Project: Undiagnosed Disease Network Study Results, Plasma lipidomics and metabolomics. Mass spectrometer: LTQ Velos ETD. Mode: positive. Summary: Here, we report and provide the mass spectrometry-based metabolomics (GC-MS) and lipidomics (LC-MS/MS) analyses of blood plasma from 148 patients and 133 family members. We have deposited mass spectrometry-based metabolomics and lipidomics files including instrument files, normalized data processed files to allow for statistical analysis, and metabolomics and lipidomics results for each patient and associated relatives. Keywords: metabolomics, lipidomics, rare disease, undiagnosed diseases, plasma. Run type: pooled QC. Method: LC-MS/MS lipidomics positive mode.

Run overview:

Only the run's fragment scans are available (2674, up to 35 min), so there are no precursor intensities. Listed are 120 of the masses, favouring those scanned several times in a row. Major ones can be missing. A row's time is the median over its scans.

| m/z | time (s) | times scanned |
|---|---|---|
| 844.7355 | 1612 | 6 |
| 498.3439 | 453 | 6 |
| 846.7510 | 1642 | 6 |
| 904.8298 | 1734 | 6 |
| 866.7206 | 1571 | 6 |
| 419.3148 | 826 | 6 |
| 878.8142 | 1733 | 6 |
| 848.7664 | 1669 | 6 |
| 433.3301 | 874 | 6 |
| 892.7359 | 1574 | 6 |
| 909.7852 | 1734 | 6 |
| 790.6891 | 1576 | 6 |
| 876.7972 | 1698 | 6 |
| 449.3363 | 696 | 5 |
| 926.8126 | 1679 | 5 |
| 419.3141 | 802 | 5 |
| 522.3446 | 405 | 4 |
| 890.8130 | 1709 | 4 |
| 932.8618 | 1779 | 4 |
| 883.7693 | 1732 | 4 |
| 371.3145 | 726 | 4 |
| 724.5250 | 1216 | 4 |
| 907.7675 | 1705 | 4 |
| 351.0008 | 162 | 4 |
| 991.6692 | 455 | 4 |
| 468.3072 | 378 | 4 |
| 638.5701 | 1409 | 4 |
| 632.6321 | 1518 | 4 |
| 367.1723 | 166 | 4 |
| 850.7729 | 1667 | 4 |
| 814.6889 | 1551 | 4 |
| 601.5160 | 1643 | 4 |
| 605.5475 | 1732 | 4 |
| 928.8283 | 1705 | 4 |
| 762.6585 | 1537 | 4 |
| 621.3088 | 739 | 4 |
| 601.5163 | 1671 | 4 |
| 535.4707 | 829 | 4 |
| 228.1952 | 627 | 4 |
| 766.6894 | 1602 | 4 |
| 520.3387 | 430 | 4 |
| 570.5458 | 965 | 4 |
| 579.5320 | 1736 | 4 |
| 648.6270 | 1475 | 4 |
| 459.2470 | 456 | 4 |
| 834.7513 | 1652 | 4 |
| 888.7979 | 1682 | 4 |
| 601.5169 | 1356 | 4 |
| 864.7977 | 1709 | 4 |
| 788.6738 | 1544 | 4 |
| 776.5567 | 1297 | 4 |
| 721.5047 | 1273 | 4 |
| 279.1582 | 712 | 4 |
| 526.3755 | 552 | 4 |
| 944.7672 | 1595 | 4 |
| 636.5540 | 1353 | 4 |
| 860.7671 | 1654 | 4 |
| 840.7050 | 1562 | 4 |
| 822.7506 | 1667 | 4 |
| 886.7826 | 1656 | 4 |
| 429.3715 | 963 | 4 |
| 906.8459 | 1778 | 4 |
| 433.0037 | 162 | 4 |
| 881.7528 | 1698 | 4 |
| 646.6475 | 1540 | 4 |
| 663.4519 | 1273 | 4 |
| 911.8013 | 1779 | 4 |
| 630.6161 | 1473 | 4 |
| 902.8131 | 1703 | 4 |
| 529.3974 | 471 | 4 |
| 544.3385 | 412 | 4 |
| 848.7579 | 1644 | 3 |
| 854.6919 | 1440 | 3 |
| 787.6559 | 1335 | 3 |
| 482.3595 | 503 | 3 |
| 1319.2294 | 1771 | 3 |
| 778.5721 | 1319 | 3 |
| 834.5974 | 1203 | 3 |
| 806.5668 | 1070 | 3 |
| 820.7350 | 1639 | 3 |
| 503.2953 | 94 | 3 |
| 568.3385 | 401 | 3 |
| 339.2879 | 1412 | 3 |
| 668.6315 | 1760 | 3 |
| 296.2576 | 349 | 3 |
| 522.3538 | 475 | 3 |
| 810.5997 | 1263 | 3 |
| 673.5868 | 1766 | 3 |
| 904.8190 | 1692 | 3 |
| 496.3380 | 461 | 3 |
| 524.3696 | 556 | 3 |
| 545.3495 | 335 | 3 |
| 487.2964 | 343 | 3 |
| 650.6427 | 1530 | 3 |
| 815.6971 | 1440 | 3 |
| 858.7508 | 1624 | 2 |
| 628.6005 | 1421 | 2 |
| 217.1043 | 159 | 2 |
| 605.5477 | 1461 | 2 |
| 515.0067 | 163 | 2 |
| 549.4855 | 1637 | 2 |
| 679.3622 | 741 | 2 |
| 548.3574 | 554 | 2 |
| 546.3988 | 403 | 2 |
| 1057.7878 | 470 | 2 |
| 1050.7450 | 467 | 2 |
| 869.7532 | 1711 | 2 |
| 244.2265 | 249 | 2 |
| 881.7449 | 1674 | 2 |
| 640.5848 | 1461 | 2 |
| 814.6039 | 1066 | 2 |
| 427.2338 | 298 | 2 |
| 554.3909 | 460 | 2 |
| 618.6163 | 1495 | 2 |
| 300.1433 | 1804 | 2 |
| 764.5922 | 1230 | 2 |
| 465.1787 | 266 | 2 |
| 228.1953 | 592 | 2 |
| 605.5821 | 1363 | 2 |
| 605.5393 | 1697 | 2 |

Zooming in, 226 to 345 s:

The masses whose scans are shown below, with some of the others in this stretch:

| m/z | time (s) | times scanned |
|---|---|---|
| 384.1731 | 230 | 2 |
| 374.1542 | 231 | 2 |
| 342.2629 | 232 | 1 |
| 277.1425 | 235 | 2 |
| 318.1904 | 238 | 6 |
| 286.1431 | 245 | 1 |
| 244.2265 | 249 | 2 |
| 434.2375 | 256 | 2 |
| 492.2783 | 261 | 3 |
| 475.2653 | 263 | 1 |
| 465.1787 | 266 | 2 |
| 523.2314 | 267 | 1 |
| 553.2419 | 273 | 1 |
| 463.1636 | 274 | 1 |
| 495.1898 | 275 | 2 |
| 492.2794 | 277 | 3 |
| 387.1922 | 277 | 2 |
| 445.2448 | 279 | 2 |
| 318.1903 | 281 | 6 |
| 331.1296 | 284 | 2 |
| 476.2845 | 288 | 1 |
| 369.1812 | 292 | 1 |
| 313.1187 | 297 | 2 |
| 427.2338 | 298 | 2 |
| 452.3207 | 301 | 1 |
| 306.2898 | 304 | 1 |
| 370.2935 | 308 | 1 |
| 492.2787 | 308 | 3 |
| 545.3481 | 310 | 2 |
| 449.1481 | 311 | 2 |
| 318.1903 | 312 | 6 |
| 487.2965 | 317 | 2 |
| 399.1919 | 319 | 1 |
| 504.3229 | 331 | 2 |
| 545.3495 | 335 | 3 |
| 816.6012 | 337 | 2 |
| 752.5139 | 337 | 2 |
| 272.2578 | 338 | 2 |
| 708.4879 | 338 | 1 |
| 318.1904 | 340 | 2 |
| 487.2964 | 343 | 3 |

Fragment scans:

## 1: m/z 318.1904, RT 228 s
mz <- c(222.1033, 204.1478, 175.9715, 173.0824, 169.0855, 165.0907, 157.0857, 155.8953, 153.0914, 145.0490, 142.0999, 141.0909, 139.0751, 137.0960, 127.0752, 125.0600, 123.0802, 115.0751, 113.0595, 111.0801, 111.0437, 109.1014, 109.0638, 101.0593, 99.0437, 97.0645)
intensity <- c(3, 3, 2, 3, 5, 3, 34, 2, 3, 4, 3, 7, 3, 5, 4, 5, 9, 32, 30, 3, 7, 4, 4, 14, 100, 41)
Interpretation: C15H28NO6+; most likely C15H24O6 as [M+NH4]+. No structure assigned.
Annotated peaks:
- 97.0645 C6H9O+
- 99.0437 C5H7O2+
- 101.0593 C5H9O2+
- 111.0437 C6H7O2+
- 113.0595 C6H9O2+
- 115.0751 C6H11O2+
- 123.0802 C8H11O+
- 125.0600 C7H9O2+
- 127.0752 C7H11O2+
- 137.0960 C9H13O+
- 141.0909 C8H13O2+
- 145.0490 C6H9O4+
- 157.0857 C8H13O3+
- 169.0855 C9H13O3+

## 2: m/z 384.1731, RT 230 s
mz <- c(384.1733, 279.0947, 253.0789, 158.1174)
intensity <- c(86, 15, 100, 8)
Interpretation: C21H25N3O2S, seen as [M+H]+; assigned to Quetiapine, OCCOCCN1CCN(C2=Nc3ccccc3Sc3ccccc32)CC1.
Structure candidates for C21H25N3O2S [M+H]+, most likely first:
- Quetiapine, OCCOCCN1CCN(C2=Nc3ccccc3Sc3ccccc32)CC1 (0.93)
- not listed (0.07)
Annotated peaks:
- 158.1174 C8H16NO2+
- 253.0789 C15H13N2S+
- 279.0947 C17H15N2S+
- 384.1733 C21H26N3O2S+ precursor

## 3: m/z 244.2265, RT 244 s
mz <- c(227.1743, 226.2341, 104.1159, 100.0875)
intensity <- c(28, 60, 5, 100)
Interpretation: Ion formula C14H30NO2+; adduct and structure open.

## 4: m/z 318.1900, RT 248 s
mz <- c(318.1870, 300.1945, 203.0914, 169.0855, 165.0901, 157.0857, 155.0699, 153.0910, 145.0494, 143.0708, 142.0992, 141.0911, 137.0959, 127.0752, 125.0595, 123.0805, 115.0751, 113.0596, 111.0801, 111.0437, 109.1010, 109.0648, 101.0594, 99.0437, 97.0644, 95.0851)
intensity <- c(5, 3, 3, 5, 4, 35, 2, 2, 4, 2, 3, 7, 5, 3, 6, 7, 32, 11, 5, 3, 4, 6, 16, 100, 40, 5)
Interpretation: Ion formula C15H28NO6+; adduct and structure open.
Annotated peaks:
- 95.0851 C7H11+
- 97.0644 C6H9O+
- 99.0437 C5H7O2+
- 101.0594 C5H9O2+
- 109.0648 C7H9O+
- 109.1010 C8H13+
- 111.0801 C7H11O+
- 113.0596 C6H9O2+
- 115.0751 C6H11O2+
- 123.0805 C8H11O+
- 125.0595 C7H9O2+
- 137.0959 C9H13O+
- 141.0911 C8H13O2+
- 145.0494 C6H9O4+
- 157.0857 C8H13O3+
- 165.0901 C10H13O2+
- 169.0855 C9H13O3+
- 318.1870 C15H28NO6+ precursor

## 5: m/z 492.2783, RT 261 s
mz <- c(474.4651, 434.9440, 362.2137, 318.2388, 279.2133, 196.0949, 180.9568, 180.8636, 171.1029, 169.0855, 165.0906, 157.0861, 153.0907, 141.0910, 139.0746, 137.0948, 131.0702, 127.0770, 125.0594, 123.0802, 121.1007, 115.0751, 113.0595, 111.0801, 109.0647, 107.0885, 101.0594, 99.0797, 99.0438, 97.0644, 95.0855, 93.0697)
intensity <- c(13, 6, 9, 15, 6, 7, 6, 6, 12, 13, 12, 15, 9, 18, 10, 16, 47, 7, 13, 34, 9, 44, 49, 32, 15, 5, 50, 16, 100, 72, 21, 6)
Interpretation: Ion formula C23H42NO10+; adduct and structure open.
Annotated peaks:
- 93.0697 C7H9+
- 95.0855 C7H11+
- 97.0644 C6H9O+
- 99.0438 C5H7O2+
- 99.0797 C6H11O+
- 101.0594 C5H9O2+
- 109.0647 C7H9O+
- 111.0801 C7H11O+
- 113.0595 C6H9O2+
- 115.0751 C6H11O2+
- 121.1007 C9H13+
- 123.0802 C8H11O+
- 125.0594 C7H9O2+
- 131.0702 C6H11O3+
- 137.0948 C9H13O+
- 139.0746 C8H11O2+
- 141.0910 C8H13O2+
- 153.0907 C9H13O2+
- 157.0861 C8H13O3+
- 165.0906 C10H13O2+
- 169.0855 C9H13O3+
- 171.1029 C12H13N+•

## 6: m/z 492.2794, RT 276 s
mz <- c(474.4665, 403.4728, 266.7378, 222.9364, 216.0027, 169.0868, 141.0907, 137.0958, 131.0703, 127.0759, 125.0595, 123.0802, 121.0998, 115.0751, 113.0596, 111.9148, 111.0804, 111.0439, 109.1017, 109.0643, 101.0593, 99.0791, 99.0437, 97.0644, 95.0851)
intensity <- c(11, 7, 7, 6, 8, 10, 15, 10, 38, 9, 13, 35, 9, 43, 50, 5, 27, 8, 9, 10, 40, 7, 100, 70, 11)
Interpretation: Ion formula C23H42NO10+; adduct and structure open.
Annotated peaks:
- 95.0851 C7H11+
- 97.0644 C6H9O+
- 99.0437 C5H7O2+
- 101.0593 C5H9O2+
- 109.0643 C7H9O+
- 109.1017 C8H13+
- 111.0439 C6H7O2+
- 111.0804 C7H11O+
- 113.0596 C6H9O2+
- 115.0751 C6H11O2+
- 123.0802 C8H11O+
- 125.0595 C7H9O2+
- 127.0759 C7H11O2+
- 131.0703 C6H11O3+
- 137.0958 C9H13O+
- 141.0907 C8H13O2+

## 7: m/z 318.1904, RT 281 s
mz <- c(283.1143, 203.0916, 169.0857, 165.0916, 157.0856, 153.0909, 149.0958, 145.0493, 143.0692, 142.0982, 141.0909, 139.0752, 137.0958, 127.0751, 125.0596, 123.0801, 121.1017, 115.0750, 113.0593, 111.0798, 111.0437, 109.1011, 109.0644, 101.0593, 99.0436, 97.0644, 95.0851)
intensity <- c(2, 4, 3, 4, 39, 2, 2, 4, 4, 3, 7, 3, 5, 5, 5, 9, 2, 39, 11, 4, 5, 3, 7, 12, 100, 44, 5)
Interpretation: C15H28NO6+; most likely C15H24O6 as [M+NH4]+. No structure assigned.
Annotated peaks:
- 95.0851 C7H11+
- 97.0644 C6H9O+
- 99.0436 C5H7O2+
- 101.0593 C5H9O2+
- 109.0644 C7H9O+
- 111.0437 C6H7O2+
- 113.0593 C6H9O2+
- 115.0750 C6H11O2+
- 123.0801 C8H11O+
- 125.0596 C7H9O2+
- 127.0751 C7H11O2+
- 137.0958 C9H13O+
- 141.0909 C8H13O2+
- 145.0493 C6H9O4+
- 157.0856 C8H13O3+
- 203.0916 C9H15O5+

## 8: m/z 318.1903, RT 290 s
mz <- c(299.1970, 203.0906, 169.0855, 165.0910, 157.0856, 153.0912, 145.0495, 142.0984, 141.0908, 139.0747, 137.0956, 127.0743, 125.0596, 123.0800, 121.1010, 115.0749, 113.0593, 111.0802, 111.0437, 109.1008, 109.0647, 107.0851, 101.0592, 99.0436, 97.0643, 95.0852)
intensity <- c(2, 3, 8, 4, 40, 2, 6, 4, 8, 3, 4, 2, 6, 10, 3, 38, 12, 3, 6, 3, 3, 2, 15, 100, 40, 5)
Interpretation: C15H28NO6+; most likely C15H24O6 as [M+NH4]+. No structure assigned.
Annotated peaks:
- 95.0852 C7H11+
- 97.0643 C6H9O+
- 99.0436 C5H7O2+
- 101.0592 C5H9O2+
- 111.0437 C6H7O2+
- 113.0593 C6H9O2+
- 115.0749 C6H11O2+
- 123.0800 C8H11O+
- 125.0596 C7H9O2+
- 137.0956 C9H13O+
- 141.0908 C8H13O2+
- 145.0495 C6H9O4+
- 157.0856 C8H13O3+
- 169.0855 C9H13O3+

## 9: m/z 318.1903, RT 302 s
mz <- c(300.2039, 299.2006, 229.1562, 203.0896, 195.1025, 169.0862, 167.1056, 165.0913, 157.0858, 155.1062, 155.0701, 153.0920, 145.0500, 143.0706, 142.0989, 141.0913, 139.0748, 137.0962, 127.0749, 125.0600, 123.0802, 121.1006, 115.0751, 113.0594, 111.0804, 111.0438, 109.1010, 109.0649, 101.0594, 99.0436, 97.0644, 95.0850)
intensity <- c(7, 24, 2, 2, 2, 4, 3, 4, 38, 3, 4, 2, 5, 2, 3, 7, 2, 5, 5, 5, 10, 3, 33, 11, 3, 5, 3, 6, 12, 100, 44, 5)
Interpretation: C15H28NO6+; most likely C15H24O6 as [M+NH4]+. No structure assigned.
Annotated peaks:
- 95.0850 C7H11+
- 97.0644 C6H9O+
- 99.0436 C5H7O2+
- 101.0594 C5H9O2+
- 109.0649 C7H9O+
- 111.0438 C6H7O2+
- 113.0594 C6H9O2+
- 115.0751 C6H11O2+
- 123.0802 C8H11O+
- 125.0600 C7H9O2+
- 127.0749 C7H11O2+
- 137.0962 C9H13O+
- 141.0913 C8H13O2+
- 145.0500 C6H9O4+
- 155.0701 C8H11O3+
- 157.0858 C8H13O3+
- 165.0913 C10H13O2+
- 169.0862 C9H13O3+

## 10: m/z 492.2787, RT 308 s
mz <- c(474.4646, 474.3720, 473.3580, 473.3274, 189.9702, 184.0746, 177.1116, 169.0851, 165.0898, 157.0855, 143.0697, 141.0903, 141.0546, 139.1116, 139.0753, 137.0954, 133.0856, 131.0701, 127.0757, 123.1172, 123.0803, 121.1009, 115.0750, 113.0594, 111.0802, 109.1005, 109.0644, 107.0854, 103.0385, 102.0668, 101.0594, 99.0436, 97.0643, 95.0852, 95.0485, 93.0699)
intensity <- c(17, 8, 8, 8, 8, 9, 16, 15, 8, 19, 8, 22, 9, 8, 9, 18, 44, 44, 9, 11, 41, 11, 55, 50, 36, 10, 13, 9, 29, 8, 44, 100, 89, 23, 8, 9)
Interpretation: Ion formula C23H42NO10+; adduct and structure open.
Annotated peaks:
- 93.0699 C7H9+
- 95.0485 C6H7O+
- 95.0852 C7H11+
- 97.0643 C6H9O+
- 99.0436 C5H7O2+
- 101.0594 C5H9O2+
- 103.0385 C4H7O3+
- 107.0854 C8H11+
- 109.0644 C7H9O+
- 109.1005 C8H13+
- 111.0802 C7H11O+
- 113.0594 C6H9O2+
- 115.0750 C6H11O2+
- 121.1009 C9H13+
- 123.0803 C8H11O+
- 123.1172 C9H15+
- 127.0757 C7H11O2+
- 131.0701 C6H11O3+
- 133.0856 C6H13O3+
- 137.0954 C9H13O+
- 139.0753 C8H11O2+
- 139.1116 C9H15O+
- 141.0546 C7H9O3+
- 141.0903 C8H13O2+
- 143.0697 C7H11O3+
- 157.0855 C8H13O3+
- 165.0898 C10H13O2+
- 169.0851 C9H13O3+
- 177.1116 C8H17O4+

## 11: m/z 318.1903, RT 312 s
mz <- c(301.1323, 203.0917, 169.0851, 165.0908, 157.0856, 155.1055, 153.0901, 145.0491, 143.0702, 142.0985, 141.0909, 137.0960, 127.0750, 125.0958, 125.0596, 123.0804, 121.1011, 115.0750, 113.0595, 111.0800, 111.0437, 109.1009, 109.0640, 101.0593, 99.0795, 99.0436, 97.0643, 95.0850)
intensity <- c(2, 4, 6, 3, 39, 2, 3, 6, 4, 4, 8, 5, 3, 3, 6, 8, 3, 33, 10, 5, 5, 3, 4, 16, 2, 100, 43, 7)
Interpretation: C15H28NO6+; most likely C15H24O6 as [M+NH4]+. No structure assigned.
Annotated peaks:
- 95.0850 C7H11+
- 97.0643 C6H9O+
- 99.0436 C5H7O2+
- 101.0593 C5H9O2+
- 111.0437 C6H7O2+
- 111.0800 C7H11O+
- 113.0595 C6H9O2+
- 115.0750 C6H11O2+
- 123.0804 C8H11O+
- 125.0596 C7H9O2+
- 137.0960 C9H13O+
- 141.0909 C8H13O2+
- 145.0491 C6H9O4+
- 157.0856 C8H13O3+
- 169.0851 C9H13O3+
- 203.0917 C9H15O5+

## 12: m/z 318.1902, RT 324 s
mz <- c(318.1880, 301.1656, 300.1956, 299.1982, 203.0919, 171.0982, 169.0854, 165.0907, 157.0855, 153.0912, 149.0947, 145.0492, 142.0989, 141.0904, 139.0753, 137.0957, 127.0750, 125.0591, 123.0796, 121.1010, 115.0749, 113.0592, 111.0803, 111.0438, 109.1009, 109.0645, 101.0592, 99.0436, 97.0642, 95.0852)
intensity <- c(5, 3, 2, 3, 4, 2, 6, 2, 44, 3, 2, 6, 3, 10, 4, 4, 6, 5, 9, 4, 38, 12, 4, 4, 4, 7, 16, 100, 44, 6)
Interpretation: Ion formula C15H28NO6+; adduct and structure open.
Annotated peaks:
- 95.0852 C7H11+
- 97.0642 C6H9O+
- 99.0436 C5H7O2+
- 101.0592 C5H9O2+
- 109.0645 C7H9O+
- 109.1009 C8H13+
- 111.0803 C7H11O+
- 113.0592 C6H9O2+
- 115.0749 C6H11O2+
- 121.1010 C9H13+
- 123.0796 C8H11O+
- 125.0591 C7H9O2+
- 127.0750 C7H11O2+
- 137.0957 C9H13O+
- 141.0904 C8H13O2+
- 145.0492 C6H9O4+
- 157.0855 C8H13O3+
- 169.0854 C9H13O3+
- 318.1880 C15H28NO6+ precursor

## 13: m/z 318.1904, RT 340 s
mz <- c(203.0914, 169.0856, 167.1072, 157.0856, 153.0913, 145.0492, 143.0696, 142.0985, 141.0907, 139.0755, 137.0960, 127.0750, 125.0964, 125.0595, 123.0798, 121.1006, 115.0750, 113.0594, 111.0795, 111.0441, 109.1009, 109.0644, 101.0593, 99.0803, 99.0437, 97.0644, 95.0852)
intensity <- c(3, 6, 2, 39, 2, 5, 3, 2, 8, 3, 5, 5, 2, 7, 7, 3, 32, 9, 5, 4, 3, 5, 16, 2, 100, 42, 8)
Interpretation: C15H28NO6+; most likely C15H24O6 as [M+NH4]+. No structure assigned.
Structure candidates for C15H24O6 [M+NH4]+, most likely first:
- CC=COC1C(C2COC(C)(C)O2)OC2OC(C)(C)OC21 (0.11)
- not listed (0.89)
Annotated peaks:
- 95.0852 C7H11+
- 97.0644 C6H9O+
- 99.0437 C5H7O2+
- 101.0593 C5H9O2+
- 109.0644 C7H9O+
- 111.0441 C6H7O2+
- 111.0795 C7H11O+
- 113.0594 C6H9O2+
- 115.0750 C6H11O2+
- 123.0798 C8H11O+
- 125.0595 C7H9O2+
- 127.0750 C7H11O2+
- 137.0960 C9H13O+
- 141.0907 C8H13O2+
- 145.0492 C6H9O4+
- 157.0856 C8H13O3+
- 169.0856 C9H13O3+

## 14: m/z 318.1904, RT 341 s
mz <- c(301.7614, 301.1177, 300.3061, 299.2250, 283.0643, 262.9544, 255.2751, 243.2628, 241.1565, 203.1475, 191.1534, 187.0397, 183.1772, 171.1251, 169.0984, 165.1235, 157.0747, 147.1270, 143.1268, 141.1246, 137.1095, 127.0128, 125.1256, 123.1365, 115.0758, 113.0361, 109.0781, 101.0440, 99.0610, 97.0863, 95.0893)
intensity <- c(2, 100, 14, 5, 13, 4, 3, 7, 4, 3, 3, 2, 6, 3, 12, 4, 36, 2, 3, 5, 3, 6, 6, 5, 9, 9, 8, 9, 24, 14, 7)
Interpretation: Ion formula C15H28NO6+; adduct and structure open. This scan alone may not settle the call. Some main peaks are unassigned, so the spectrum may be mixed.

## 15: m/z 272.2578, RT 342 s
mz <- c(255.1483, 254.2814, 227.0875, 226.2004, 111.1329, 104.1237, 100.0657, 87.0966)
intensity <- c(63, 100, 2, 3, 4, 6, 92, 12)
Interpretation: Ion formula C16H34NO2+; adduct and structure open. This scan alone may not settle the call. Some main peaks are unassigned, so the spectrum may be mixed.

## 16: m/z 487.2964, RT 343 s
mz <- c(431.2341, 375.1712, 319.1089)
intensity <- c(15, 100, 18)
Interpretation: Tentatively CC(C)(C)c1cc2c(c(C(C)(C)C)c1)OP(=O)(O)Oc1c(cc(C(C)(C)C)cc1C(C)(C)C)C2 (C29H43O4P, [M+H]+). Likely class: Organic phosphoric acids and derivatives.
Structure candidates for C29H43O4P [M+H]+, most likely first:
- CC(C)(C)c1cc2c(c(C(C)(C)C)c1)OP(=O)(O)Oc1c(cc(C(C)(C)C)cc1C(C)(C)C)C2 (0.54)
- CC(C)(C)c1ccc2c(C(C)(C)C)c1Cc1c(C(C)(C)C)ccc(c1C(C)(C)C)OP(=O)(O)O2 (0.04)
- COP1(=O)Oc2c(cc(C(C)(C)C)cc2C(C)(C)C)-c2cc(C(C)(C)C)cc(C(C)(C)C)c2O1 (0.04)
- CC(C)(C)c1cc2c(c(C(C)(C)C)c1)Cc1c(cc(C(C)(C)C)cc1C(C)(C)C)OP(=O)(O)O2 (0.04)
- not listed (0.34)
Annotated peaks:
- 319.1089 C17H20O4P+
- 375.1712 C21H28O4P+
- 431.2341 C25H36O4P+ (loss of C4H8)

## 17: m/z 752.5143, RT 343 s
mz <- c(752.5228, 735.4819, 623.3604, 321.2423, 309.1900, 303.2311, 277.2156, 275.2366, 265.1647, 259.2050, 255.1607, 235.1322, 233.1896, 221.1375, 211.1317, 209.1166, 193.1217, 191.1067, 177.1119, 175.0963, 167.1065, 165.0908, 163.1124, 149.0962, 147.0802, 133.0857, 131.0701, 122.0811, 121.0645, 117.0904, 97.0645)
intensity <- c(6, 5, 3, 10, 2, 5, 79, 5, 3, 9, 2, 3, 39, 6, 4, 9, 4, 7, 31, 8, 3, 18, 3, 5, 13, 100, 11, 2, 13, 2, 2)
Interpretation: C38H74NO13+; most likely C38H70O13 as [M+NH4]+. No structure assigned.
Structure candidates for C38H70O13 [M+NH4]+, most likely first:
- CC(C)(C)CC(C)(C)c1ccc(OCCOCCOCCOCCOCCOCCOCCOCCOCCOCCOCCOCCO)cc1 (0.48)
- CCCCCCCCc1ccc(OCCOCCOCCOCCOCCOCCOCCOCCOCCOCCOCCOCCO)cc1 (0.12)
- not listed (0.40)
Annotated peaks:
- 121.0645 C8H9O+
- 131.0701 C6H11O3+
- 133.0857 C6H13O3+
- 147.0802 C10H11O+
- 149.0962 C10H13O+
- 165.0908 C10H13O2+
- 175.0963 C8H15O4+
- 177.1119 C8H17O4+
- 191.1067 C12H15O2+
- 209.1166 C12H17O3+
- 221.1375 C10H21O5+
- 233.1896 C16H25O+
- 259.2050 C18H27O+
- 275.2366 C19H31O+
- 277.2156 C18H29O2+
- 303.2311 C20H31O2+
- 321.2423 C20H33O3+

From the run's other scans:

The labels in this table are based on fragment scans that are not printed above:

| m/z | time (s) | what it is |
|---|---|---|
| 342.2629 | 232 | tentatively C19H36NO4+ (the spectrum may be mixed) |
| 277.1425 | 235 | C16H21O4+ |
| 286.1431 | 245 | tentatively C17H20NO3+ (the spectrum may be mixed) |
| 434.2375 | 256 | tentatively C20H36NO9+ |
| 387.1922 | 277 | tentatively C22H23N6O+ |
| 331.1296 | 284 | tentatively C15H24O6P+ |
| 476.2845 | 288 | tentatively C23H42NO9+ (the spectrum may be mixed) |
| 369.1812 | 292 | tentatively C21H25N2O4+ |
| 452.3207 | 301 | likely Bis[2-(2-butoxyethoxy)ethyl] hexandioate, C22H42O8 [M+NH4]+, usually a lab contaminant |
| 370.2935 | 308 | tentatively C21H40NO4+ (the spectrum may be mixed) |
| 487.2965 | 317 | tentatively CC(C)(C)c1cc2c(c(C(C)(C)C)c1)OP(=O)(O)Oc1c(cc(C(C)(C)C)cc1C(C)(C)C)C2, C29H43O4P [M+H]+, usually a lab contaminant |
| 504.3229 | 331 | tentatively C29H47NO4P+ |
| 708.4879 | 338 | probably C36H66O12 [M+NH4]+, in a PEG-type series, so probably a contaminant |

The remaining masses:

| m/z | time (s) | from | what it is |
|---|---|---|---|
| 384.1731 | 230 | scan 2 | Quetiapine, C21H25N3O2S [M+H]+ |
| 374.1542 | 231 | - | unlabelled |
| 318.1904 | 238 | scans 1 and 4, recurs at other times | probably C15H24O6 [M+NH4]+ (perhaps background, or a peak's tail) |
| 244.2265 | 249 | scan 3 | C14H30NO2+ |
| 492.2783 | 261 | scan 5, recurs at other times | C23H42NO10+ (perhaps background, or a peak's tail) |
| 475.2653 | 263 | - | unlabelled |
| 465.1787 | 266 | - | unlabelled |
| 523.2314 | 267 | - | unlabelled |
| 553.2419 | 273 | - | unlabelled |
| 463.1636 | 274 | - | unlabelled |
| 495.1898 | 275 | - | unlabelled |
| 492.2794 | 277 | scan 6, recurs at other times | C23H42NO10+ (perhaps background, or a peak's tail) |
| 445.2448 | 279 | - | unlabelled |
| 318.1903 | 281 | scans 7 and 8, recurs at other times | probably C15H24O6 [M+NH4]+ (perhaps background, or a peak's tail) |
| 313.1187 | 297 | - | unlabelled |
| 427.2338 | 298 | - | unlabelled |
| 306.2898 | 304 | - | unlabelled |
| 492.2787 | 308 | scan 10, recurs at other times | C23H42NO10+ (perhaps background, or a peak's tail) |
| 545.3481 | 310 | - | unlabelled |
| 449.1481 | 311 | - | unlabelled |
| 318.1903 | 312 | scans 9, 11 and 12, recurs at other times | probably C15H24O6 [M+NH4]+ (perhaps background, or a peak's tail) |
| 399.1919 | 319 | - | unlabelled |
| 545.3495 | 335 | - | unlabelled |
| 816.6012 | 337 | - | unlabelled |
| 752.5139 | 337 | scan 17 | probably C38H70O13 [M+NH4]+, in a PEG-type series, so probably a contaminant |
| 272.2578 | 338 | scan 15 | probably C16H34NO2+ (the spectrum may be mixed) |
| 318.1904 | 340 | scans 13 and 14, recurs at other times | probably C15H24O6 [M+NH4]+ (perhaps background, or a peak's tail) |
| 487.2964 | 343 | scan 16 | tentatively CC(C)(C)c1cc2c(c(C(C)(C)C)c1)OP(=O)(O)Oc1c(cc(C(C)(C)C)cc1C(C)(C)C)C2, C29H43O4P [M+H]+, usually a lab contaminant |